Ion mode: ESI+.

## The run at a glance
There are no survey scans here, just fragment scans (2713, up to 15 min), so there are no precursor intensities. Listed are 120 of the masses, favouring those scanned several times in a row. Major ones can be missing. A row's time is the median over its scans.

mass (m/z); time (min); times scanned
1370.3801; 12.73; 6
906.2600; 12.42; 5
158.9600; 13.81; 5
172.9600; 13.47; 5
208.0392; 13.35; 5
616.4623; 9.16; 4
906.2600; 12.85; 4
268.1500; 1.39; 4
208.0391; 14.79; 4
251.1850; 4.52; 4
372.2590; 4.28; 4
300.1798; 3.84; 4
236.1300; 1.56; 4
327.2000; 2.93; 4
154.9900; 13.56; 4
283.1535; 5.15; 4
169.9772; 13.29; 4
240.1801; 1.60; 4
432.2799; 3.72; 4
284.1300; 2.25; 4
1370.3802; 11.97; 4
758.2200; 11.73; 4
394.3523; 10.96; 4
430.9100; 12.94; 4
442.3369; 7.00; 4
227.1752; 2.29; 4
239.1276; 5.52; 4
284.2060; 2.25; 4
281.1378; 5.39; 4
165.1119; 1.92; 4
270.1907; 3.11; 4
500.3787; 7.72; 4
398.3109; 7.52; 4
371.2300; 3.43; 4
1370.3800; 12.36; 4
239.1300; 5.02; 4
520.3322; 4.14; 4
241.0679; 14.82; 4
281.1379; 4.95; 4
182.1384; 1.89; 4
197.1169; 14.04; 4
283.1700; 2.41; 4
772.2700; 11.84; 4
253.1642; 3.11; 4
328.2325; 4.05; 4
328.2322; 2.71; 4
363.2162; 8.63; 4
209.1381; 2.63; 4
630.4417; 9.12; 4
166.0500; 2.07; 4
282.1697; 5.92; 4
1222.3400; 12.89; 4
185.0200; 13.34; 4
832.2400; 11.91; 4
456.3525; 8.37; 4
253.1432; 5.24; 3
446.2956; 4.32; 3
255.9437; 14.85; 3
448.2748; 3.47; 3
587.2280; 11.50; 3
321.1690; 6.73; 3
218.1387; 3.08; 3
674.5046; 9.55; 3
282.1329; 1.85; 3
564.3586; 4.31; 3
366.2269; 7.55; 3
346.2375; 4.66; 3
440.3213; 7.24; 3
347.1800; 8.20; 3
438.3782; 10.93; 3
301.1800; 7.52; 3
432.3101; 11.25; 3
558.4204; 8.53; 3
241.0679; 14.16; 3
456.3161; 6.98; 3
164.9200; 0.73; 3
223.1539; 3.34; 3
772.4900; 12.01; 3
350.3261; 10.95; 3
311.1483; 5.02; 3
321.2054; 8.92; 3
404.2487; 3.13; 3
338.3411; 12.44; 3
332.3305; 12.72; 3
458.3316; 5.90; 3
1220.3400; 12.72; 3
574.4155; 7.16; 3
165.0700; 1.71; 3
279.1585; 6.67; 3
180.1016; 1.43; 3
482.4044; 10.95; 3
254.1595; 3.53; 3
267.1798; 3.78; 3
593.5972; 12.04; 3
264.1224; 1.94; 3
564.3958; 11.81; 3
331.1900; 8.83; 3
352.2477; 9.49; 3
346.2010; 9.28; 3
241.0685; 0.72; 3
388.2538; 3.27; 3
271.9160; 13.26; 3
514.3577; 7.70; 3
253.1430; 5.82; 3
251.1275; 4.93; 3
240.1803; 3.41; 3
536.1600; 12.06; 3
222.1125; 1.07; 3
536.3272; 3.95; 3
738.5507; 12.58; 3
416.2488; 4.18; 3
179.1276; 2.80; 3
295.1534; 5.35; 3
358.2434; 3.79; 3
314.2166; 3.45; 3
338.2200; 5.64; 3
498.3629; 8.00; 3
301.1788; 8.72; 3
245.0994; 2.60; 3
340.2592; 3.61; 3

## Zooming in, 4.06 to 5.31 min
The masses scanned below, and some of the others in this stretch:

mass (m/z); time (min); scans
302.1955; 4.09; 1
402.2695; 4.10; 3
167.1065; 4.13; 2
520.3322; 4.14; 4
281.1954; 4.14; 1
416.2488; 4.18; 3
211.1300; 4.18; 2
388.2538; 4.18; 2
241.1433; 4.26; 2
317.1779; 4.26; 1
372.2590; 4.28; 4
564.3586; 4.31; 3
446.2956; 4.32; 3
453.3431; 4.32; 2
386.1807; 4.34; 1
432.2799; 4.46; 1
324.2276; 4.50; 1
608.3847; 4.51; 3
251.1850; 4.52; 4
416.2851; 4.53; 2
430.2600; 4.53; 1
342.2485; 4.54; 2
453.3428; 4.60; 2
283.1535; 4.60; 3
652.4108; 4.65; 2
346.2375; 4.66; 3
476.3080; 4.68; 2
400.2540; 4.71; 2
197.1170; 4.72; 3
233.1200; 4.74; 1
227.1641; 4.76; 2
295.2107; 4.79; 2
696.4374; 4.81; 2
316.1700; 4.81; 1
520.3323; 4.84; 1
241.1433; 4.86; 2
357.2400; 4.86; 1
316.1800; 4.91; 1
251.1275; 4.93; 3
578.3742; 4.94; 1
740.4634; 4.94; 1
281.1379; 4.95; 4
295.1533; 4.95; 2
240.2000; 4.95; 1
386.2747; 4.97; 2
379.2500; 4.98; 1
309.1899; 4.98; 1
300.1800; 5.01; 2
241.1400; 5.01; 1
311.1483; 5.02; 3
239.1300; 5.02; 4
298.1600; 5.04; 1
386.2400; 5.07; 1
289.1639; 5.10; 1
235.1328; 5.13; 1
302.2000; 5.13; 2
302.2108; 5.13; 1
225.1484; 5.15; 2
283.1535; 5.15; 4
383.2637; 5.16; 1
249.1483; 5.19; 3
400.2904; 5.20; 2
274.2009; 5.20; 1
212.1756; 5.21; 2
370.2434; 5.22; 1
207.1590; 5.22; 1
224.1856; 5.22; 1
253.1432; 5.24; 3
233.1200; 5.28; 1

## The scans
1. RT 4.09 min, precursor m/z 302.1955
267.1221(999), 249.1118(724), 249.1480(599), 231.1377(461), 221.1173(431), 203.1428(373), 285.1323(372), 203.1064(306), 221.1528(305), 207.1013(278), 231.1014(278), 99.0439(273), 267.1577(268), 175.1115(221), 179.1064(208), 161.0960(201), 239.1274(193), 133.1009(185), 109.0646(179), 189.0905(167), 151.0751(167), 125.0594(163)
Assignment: Ion C15H28NO5+, likely [M+NH4]+ of C15H24O5; structure open. (p = 0.94).
Peak formulas, by exact mass:
99.0439 = C5H7O2+
109.0646 = C7H9O+
125.0594 = C7H9O2+
151.0751 = C9H11O2+
161.0960 = C11H13O+
175.1115 = C12H15O+
189.0905 = C12H13O2+
203.1064 = C13H15O2+
203.1428 = C14H19O+
207.1013 = C12H15O3+
221.1173 = C13H17O3+
221.1528 = C14H21O2+
231.1377 = C15H19O2+
239.1274 = C13H19O4+
249.1480 = C15H21O3+ (2 H2O + NH3 lost)
267.1577 = C15H23O4+ (H2O + NH3 lost)

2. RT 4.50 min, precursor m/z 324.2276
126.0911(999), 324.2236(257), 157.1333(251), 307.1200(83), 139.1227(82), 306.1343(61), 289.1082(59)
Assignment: Ion C17H30N3O3+, likely [M+H]+ of C17H29N3O3; structure open. (p = 0.72).
Peak formulas, by exact mass:
126.0911 = C7H12NO+
139.1227 = C8H15N2+
157.1333 = C8H17N2O+
324.2236 = precursor

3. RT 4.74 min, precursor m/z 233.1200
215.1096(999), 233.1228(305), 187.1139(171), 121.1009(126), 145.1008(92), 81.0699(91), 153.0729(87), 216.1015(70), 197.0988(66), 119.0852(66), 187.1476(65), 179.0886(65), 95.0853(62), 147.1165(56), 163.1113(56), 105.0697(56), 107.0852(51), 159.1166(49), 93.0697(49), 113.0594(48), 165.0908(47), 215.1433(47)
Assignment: Ion formula probably C11H21O3S+. (p = 0.82).
Peak formulas, by exact mass:
81.0699 = C6H9+
93.0697 = C7H9+
95.0853 = C7H11+
105.0697 = C8H9+
107.0852 = C8H11+
113.0594 = C6H9O2+
119.0852 = C9H11+
147.1165 = C11H15+
153.0729 = C9H13S+
163.1113 = C11H15O+
165.0908 = C10H13O2+
179.0886 = C11H15S+ (3 H2O lost)
187.1139 = C10H19OS+ (CH2O2 lost)
197.0988 = C11H17OS+ (2 H2O lost)
215.1096 = C11H19O2S+ (H2O lost)
233.1228 = precursor

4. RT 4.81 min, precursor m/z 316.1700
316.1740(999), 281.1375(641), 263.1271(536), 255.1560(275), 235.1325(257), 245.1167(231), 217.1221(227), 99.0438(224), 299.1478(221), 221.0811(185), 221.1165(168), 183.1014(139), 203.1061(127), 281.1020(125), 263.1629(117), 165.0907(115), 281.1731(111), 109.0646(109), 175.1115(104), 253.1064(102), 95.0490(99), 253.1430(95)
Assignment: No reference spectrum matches. No formula scored well. Small ions: 109.0646 C7H9O+, 99.0438 C5H7O2+, 95.0490 C6H7O+.

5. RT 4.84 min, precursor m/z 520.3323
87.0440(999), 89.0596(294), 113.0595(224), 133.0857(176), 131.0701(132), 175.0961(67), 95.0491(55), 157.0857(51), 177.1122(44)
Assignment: [M+NH4]+ of C22H46O12, probably undecaethylene glycol, OCCOCCOCCOCCOCCOCCOCCOCCOCCOCCOCCO. (p = 0.70). Likely class: Organooxygen compounds.
Chance of each structure for C22H46O12 [M+NH4]+:
undecaethylene glycol, OCCOCCOCCOCCOCCOCCOCCOCCOCCOCCOCCO 0.70
something else 0.30
Peak formulas, by exact mass:
87.0440 = C4H7O2+
89.0596 = C4H9O2+ from *CCOCCO
95.0491 = C6H7O+
113.0595 = C6H9O2+
131.0701 = C6H11O3+
157.0857 = C8H13O3+
175.0961 = C8H15O4+
177.1122 = C8H17O4+ from *CCOCCOCCOCCO

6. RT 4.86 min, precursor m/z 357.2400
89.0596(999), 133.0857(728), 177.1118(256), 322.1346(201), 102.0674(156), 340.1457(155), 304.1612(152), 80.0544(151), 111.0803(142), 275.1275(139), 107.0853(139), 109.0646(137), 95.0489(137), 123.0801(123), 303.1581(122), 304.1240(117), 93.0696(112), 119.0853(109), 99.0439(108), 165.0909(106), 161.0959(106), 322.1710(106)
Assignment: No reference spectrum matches. No formula scored well. Small ions: 165.0909 C10H13O2+, 123.0801 C8H11O+, 119.0853 C9H11+, 111.0803 C7H11O+, 109.0646 C7H9O+, 107.0853 C8H11+, 99.0439 C5H7O2+, 95.0489 C6H7O+, 93.0696 C7H9+, 89.0596 C4H9O2+. Often a marker: 89.0596 (polyethylene glycol unit); isomers are possible.

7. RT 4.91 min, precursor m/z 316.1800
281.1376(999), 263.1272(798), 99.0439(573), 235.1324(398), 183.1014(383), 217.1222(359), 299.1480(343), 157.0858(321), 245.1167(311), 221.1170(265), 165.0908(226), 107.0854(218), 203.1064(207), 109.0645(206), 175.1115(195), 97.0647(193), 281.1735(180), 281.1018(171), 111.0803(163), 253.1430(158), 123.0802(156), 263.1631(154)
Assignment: Probably not a sample metabolite as such: calcium adduct ion, CaC15H29N2ONa+. (p = 0.50)

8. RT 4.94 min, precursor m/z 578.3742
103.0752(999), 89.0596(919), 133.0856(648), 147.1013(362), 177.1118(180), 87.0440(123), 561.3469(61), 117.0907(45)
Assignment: [M+NH4]+ of C25H52O13, probably COCCOCCOCCOCCOCCOCCOCCOCCOCCOCCOCCOCCO. (p = 0.70). Likely class: Organooxygen compounds.
Chance of each structure for C25H52O13 [M+NH4]+:
COCCOCCOCCOCCOCCOCCOCCOCCOCCOCCOCCOCCO 0.70
something else 0.30
Peak formulas, by exact mass:
87.0440 = C4H7O2+
89.0596 = C4H9O2+
103.0752 = C5H11O2+ from *CCOCCOC
117.0907 = C6H13O2+
147.1013 = C7H15O3+ from *CCOCCOCCOC
177.1118 = C8H17O4+
561.3469 = C25H53O13+ (NH3 lost)

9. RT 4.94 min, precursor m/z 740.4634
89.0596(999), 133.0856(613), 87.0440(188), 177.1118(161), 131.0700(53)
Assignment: [M+NH4]+ of C32H66O17, probably HO-PEG16-OH, OCCOCCOCCOCCOCCOCCOCCOCCOCCOCCOCCOCCOCCOCCOCCOCCO. (p = 0.84). Likely class: Organooxygen compounds.
Chance of each structure for C32H66O17 [M+NH4]+:
HO-PEG16-OH, OCCOCCOCCOCCOCCOCCOCCOCCOCCOCCOCCOCCOCCOCCOCCOCCO 0.84
something else 0.16
Peak formulas, by exact mass:
87.0440 = C4H7O2+
89.0596 = C4H9O2+ from *CCOCCO
131.0700 = C6H11O3+
177.1118 = C8H17O4+ from *CCOCCOCCOCCO

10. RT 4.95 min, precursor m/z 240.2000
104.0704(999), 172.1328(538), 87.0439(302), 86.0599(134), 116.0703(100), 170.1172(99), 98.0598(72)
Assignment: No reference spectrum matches. No formula scored well.

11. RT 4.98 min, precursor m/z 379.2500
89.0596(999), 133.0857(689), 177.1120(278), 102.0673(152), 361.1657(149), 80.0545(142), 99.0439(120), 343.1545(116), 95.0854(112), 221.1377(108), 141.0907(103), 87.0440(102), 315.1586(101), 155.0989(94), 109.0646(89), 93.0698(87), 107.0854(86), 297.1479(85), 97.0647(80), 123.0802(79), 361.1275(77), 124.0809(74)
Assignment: Ion formula probably C22H35O5+. (p = 0.76).
Peak formulas, by exact mass:
87.0440 = C4H7O2+
93.0698 = C7H9+
95.0854 = C7H11+
97.0647 = C6H9O+
99.0439 = C5H7O2+
107.0854 = C8H11+
109.0646 = C7H9O+
123.0802 = C8H11O+
141.0907 = C8H13O2+

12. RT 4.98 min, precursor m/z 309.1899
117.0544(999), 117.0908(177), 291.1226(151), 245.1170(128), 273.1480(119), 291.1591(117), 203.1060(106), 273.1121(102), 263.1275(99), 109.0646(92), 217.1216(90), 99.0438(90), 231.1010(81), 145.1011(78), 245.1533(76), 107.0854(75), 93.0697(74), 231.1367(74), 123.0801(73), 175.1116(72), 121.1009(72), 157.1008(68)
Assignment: Ion formula probably C14H29O7+. Another ion of the same compound would help confirm this. (p = 0.78).
Peak formulas, by exact mass:
93.0697 = C7H9+
99.0438 = C5H7O2+
107.0854 = C8H11+
109.0646 = C7H9O+
117.0544 = C5H9O3+
117.0908 = C6H13O2+
123.0801 = C8H11O+
157.1008 = C12H13+
175.1116 = C12H15O+

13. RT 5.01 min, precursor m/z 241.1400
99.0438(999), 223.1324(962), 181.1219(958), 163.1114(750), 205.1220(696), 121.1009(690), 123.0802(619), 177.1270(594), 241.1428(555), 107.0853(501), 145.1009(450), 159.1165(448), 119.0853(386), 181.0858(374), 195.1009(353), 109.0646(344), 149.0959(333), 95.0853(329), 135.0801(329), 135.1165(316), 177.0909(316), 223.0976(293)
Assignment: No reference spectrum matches. No formula scored well.

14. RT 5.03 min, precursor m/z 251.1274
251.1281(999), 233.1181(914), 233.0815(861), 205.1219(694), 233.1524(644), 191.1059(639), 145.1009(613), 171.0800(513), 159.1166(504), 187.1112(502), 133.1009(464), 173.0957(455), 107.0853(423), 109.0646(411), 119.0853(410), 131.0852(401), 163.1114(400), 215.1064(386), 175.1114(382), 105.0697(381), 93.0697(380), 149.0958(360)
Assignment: The ion is C14H19O4+. (p = 1.00).
Peak formulas, by exact mass:
93.0697 = C7H9+
105.0697 = C8H9+
107.0853 = C8H11+
109.0646 = C7H9O+
119.0853 = C9H11+
131.0852 = C10H11+
149.0958 = C10H13O+
163.1114 = C11H15O+ (C3H4O3 lost)
171.0800 = C12H11O+
173.0957 = C12H13O+ (C2H6O3 lost)
175.1114 = C12H15O+ (C2H4O3 lost)
187.1112 = C13H15O+ (CH2O2 + H2O lost)
191.1059 = C12H15O2+ (C2H4O2 lost)
205.1219 = C13H17O2+ (CH2O2 lost)
215.1064 = C14H15O2+ (2 H2O lost)
251.1281 = precursor

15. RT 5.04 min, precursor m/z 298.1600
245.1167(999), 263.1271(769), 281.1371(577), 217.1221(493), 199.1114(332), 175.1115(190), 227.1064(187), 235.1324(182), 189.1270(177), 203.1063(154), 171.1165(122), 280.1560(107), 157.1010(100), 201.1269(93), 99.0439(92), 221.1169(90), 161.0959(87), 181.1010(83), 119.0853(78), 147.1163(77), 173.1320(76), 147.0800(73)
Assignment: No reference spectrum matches. No formula scored well. Small ions: 173.1320 C13H17+, 147.1163 C11H15+, 119.0853 C9H11+, 99.0439 C5H7O2+.

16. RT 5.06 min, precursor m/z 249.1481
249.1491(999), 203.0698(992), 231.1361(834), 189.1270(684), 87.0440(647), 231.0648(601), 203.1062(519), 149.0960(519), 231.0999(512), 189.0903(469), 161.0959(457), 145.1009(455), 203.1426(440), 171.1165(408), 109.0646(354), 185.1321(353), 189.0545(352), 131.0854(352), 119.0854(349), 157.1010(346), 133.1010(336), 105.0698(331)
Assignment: Ion C15H21O3+, likely [M+H]+ of C15H20O3; structure open. (p = 0.75).
Peak formulas, by exact mass:
87.0440 = C4H7O2+
105.0698 = C8H9+
109.0646 = C7H9O+
119.0854 = C9H11+
131.0854 = C10H11+
149.0960 = C10H13O+
157.1010 = C12H13+ (C3H8O3 lost)
161.0959 = C11H13O+ (C4H8O2 lost)
171.1165 = C13H15+ (C2H6O3 lost)
185.1321 = C14H17+ (CH2O2 + H2O lost)
189.0903 = C12H13O2+ (C3H8O lost)
189.1270 = C13H17O+ (C2H4O2 lost)
203.1062 = C13H15O2+ (C2H6O lost)
203.1426 = C14H19O+ (CH2O2 lost)
249.1491 = precursor

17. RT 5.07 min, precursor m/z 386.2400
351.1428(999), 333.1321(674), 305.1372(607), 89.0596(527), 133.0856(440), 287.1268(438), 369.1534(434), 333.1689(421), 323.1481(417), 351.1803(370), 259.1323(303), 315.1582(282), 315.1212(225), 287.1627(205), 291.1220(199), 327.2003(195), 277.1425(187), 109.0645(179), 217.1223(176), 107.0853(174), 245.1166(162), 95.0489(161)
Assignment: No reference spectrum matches. No formula scored well. Small ions: 109.0645 C7H9O+, 107.0853 C8H11+, 95.0489 C6H7O+, 89.0596 C4H9O2+. Often a marker: 89.0596 (polyethylene glycol unit); isomers are possible.

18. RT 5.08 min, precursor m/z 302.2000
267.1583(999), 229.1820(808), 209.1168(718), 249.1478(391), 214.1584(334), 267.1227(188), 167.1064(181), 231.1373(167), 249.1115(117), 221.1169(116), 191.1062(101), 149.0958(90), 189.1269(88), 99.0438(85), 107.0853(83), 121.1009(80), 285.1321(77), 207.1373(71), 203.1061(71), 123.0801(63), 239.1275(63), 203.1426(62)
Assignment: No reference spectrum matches. No formula scored well. Small ions: 123.0801 C8H11O+, 107.0853 C8H11+, 99.0438 C5H7O2+.

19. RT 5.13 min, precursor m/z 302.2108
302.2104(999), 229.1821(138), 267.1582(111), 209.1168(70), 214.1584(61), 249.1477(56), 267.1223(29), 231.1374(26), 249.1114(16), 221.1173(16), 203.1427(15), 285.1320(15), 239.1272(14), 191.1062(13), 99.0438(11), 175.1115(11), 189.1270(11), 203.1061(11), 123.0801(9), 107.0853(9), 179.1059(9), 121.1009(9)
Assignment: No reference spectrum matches. No formula scored well. Small ions: 123.0801 C8H11O+, 107.0853 C8H11+, 99.0438 C5H7O2+.

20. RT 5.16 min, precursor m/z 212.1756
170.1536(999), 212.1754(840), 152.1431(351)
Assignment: Ion C11H22N3O+, likely [M+H]+ of C11H21N3O; structure open. (p = 0.82).
Peak formulas, by exact mass:
152.1431 = C10H18N+ (CH4N2O lost)
170.1536 = C10H20NO+ (CH2N2 lost)
212.1754 = precursor

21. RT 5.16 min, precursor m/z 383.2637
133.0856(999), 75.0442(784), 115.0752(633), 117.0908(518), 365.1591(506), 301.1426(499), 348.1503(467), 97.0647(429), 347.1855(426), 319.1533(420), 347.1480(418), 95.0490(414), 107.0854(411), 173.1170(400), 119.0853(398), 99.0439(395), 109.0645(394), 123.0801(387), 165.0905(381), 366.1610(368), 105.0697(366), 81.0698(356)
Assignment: Ion formula probably C18H39O8+. The call may need more than this one scan. (p = 0.57).
Peak formulas, by exact mass:
75.0442 = C3H7O2+
81.0698 = C6H9+
95.0490 = C6H7O+
97.0647 = C6H9O+
99.0439 = C5H7O2+
105.0697 = C8H9+
107.0854 = C8H11+
109.0645 = C7H9O+
115.0752 = C6H11O2+
117.0908 = C6H13O2+
119.0853 = C9H11+
123.0801 = C8H11O+
165.0905 = C10H13O2+
173.1170 = C9H17O3+

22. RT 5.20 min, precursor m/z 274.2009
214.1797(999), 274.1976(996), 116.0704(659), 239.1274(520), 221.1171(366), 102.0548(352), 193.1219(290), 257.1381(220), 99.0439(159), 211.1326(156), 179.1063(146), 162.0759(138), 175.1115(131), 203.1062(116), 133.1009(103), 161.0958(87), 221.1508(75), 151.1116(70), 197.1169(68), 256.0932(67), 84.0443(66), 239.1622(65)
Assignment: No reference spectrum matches. No formula scored well. Losses from the precursor: C2H4O2 to 214.1797. Small ions: 162.0759 C6H12NO4+, 116.0704 C5H10NO2+, 102.0548 C4H8NO2+, 99.0439 C5H7O2+, 84.0443 C4H6NO+.

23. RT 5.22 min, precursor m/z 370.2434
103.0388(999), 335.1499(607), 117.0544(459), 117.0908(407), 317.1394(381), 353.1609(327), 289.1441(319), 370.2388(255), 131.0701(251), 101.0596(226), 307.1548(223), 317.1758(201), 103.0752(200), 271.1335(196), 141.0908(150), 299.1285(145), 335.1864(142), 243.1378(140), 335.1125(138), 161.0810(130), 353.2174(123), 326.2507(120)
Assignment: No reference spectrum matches. No formula scored well. Losses from the precursor: NH3 to 353.2174. Small ions: 141.0908 C8H13O2+, 131.0701 C6H11O3+, 117.0908 C6H13O2+, 117.0544 C5H9O3+, 103.0752 C5H11O2+, 103.0388 C4H7O3+, 101.0596 C5H9O2+.

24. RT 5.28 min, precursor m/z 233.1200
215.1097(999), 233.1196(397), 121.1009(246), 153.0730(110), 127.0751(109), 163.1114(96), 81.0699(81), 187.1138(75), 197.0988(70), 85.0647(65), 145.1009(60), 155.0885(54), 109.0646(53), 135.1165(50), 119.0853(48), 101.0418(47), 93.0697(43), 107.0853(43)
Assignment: Ion formula probably C11H21O3S+. (p = 0.82).
Peak formulas, by exact mass:
81.0699 = C6H9+
85.0647 = C5H9O+
93.0697 = C7H9+
101.0418 = C5H9S+
107.0853 = C8H11+
109.0646 = C7H9O+
119.0853 = C9H11+
127.0751 = C7H11O2+
135.1165 = C10H15+
153.0730 = C9H13S+
155.0885 = C9H15S+ (C2H6O3 lost)
163.1114 = C11H15O+
187.1138 = C10H19OS+ (CH2O2 lost)
197.0988 = C11H17OS+ (2 H2O lost)
215.1097 = C11H19O2S+ (H2O lost)
233.1196 = precursor

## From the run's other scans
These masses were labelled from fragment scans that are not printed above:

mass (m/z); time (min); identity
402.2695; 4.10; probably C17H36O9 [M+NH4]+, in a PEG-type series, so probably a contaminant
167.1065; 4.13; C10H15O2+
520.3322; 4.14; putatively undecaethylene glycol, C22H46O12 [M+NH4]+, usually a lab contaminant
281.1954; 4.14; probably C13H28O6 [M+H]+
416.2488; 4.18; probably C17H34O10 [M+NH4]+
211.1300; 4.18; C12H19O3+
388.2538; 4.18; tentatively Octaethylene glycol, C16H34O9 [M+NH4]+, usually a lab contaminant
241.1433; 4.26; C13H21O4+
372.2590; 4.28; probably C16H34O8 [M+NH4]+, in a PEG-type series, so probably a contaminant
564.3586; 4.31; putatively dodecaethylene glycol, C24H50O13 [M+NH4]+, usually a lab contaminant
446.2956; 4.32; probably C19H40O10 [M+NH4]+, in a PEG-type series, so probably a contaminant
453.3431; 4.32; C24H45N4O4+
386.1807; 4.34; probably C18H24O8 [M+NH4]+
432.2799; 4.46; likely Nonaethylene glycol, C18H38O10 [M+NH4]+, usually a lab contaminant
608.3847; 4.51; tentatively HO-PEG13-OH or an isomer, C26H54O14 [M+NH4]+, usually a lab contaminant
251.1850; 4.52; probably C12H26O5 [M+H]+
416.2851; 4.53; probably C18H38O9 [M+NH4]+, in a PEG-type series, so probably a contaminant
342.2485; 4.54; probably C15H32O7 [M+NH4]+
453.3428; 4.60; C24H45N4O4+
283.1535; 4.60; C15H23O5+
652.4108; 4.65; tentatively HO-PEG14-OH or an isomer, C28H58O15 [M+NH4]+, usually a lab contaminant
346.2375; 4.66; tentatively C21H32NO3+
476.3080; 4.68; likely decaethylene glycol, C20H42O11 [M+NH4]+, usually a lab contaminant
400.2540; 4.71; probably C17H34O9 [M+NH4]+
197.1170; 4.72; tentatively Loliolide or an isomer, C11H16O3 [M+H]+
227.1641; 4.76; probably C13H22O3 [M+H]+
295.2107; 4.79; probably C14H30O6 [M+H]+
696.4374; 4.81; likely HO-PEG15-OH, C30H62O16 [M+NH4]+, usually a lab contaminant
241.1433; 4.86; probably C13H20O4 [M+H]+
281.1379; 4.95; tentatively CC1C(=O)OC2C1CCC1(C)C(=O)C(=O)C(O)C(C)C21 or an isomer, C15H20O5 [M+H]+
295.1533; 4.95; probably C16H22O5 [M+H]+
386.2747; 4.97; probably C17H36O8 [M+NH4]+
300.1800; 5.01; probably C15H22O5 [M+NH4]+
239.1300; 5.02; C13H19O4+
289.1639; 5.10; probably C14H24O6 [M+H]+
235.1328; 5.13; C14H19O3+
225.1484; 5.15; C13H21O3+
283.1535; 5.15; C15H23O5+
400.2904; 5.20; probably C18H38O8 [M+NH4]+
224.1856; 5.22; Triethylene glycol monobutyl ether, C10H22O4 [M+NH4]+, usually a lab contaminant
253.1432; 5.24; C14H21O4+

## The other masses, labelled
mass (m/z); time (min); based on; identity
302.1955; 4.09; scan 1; probably C15H24O5 [M+NH4]+
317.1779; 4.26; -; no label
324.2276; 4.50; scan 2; probably C17H29N3O3 [M+H]+
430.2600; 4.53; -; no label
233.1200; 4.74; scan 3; tentatively C11H21O3S+
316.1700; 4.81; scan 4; no label
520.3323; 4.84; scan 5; likely undecaethylene glycol, C22H46O12 [M+NH4]+, usually a lab contaminant
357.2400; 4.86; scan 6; no label
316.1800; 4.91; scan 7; probably a calcium adduct ion
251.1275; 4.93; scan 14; C14H19O4+
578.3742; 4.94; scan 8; likely COCCOCCOCCOCCOCCOCCOCCOCCOCCOCCOCCOCCO, C25H52O13 [M+NH4]+, usually a lab contaminant
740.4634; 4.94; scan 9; likely HO-PEG16-OH, C32H66O17 [M+NH4]+, usually a lab contaminant
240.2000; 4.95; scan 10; no label
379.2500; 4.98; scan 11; tentatively C22H35O5+
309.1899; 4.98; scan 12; tentatively C14H29O7+
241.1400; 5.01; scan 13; no label
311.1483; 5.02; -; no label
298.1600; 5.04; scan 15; no label
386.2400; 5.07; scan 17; no label
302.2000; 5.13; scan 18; no label
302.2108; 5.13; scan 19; no label
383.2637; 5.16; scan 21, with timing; probably [M+H]+ of the molecule that gives 400.2904 (C18H38O8)
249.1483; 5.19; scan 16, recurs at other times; probably C15H20O3 [M+H]+ (perhaps background, or a peak's tail)
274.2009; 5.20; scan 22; no label
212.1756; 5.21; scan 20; probably C11H21N3O [M+H]+
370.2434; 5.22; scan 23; no label
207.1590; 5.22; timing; probably [M+H]+ of the molecule that gives 224.1856 (Triethylene glycol monobutyl ether), usually a lab contaminant
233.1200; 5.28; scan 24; tentatively C11H21O3S+

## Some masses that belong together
- At 5.20 min, 2 masses probably come from one molecule, C18H38O8: 400.2904 [M+NH4]+ and 383.2637 [M+H]+.
- At 5.22 min, 2 masses probably come from one molecule, Triethylene glycol monobutyl ether (C10H22O4), usually a lab contaminant: 224.1856 [M+NH4]+ and 207.1590 [M+H]+.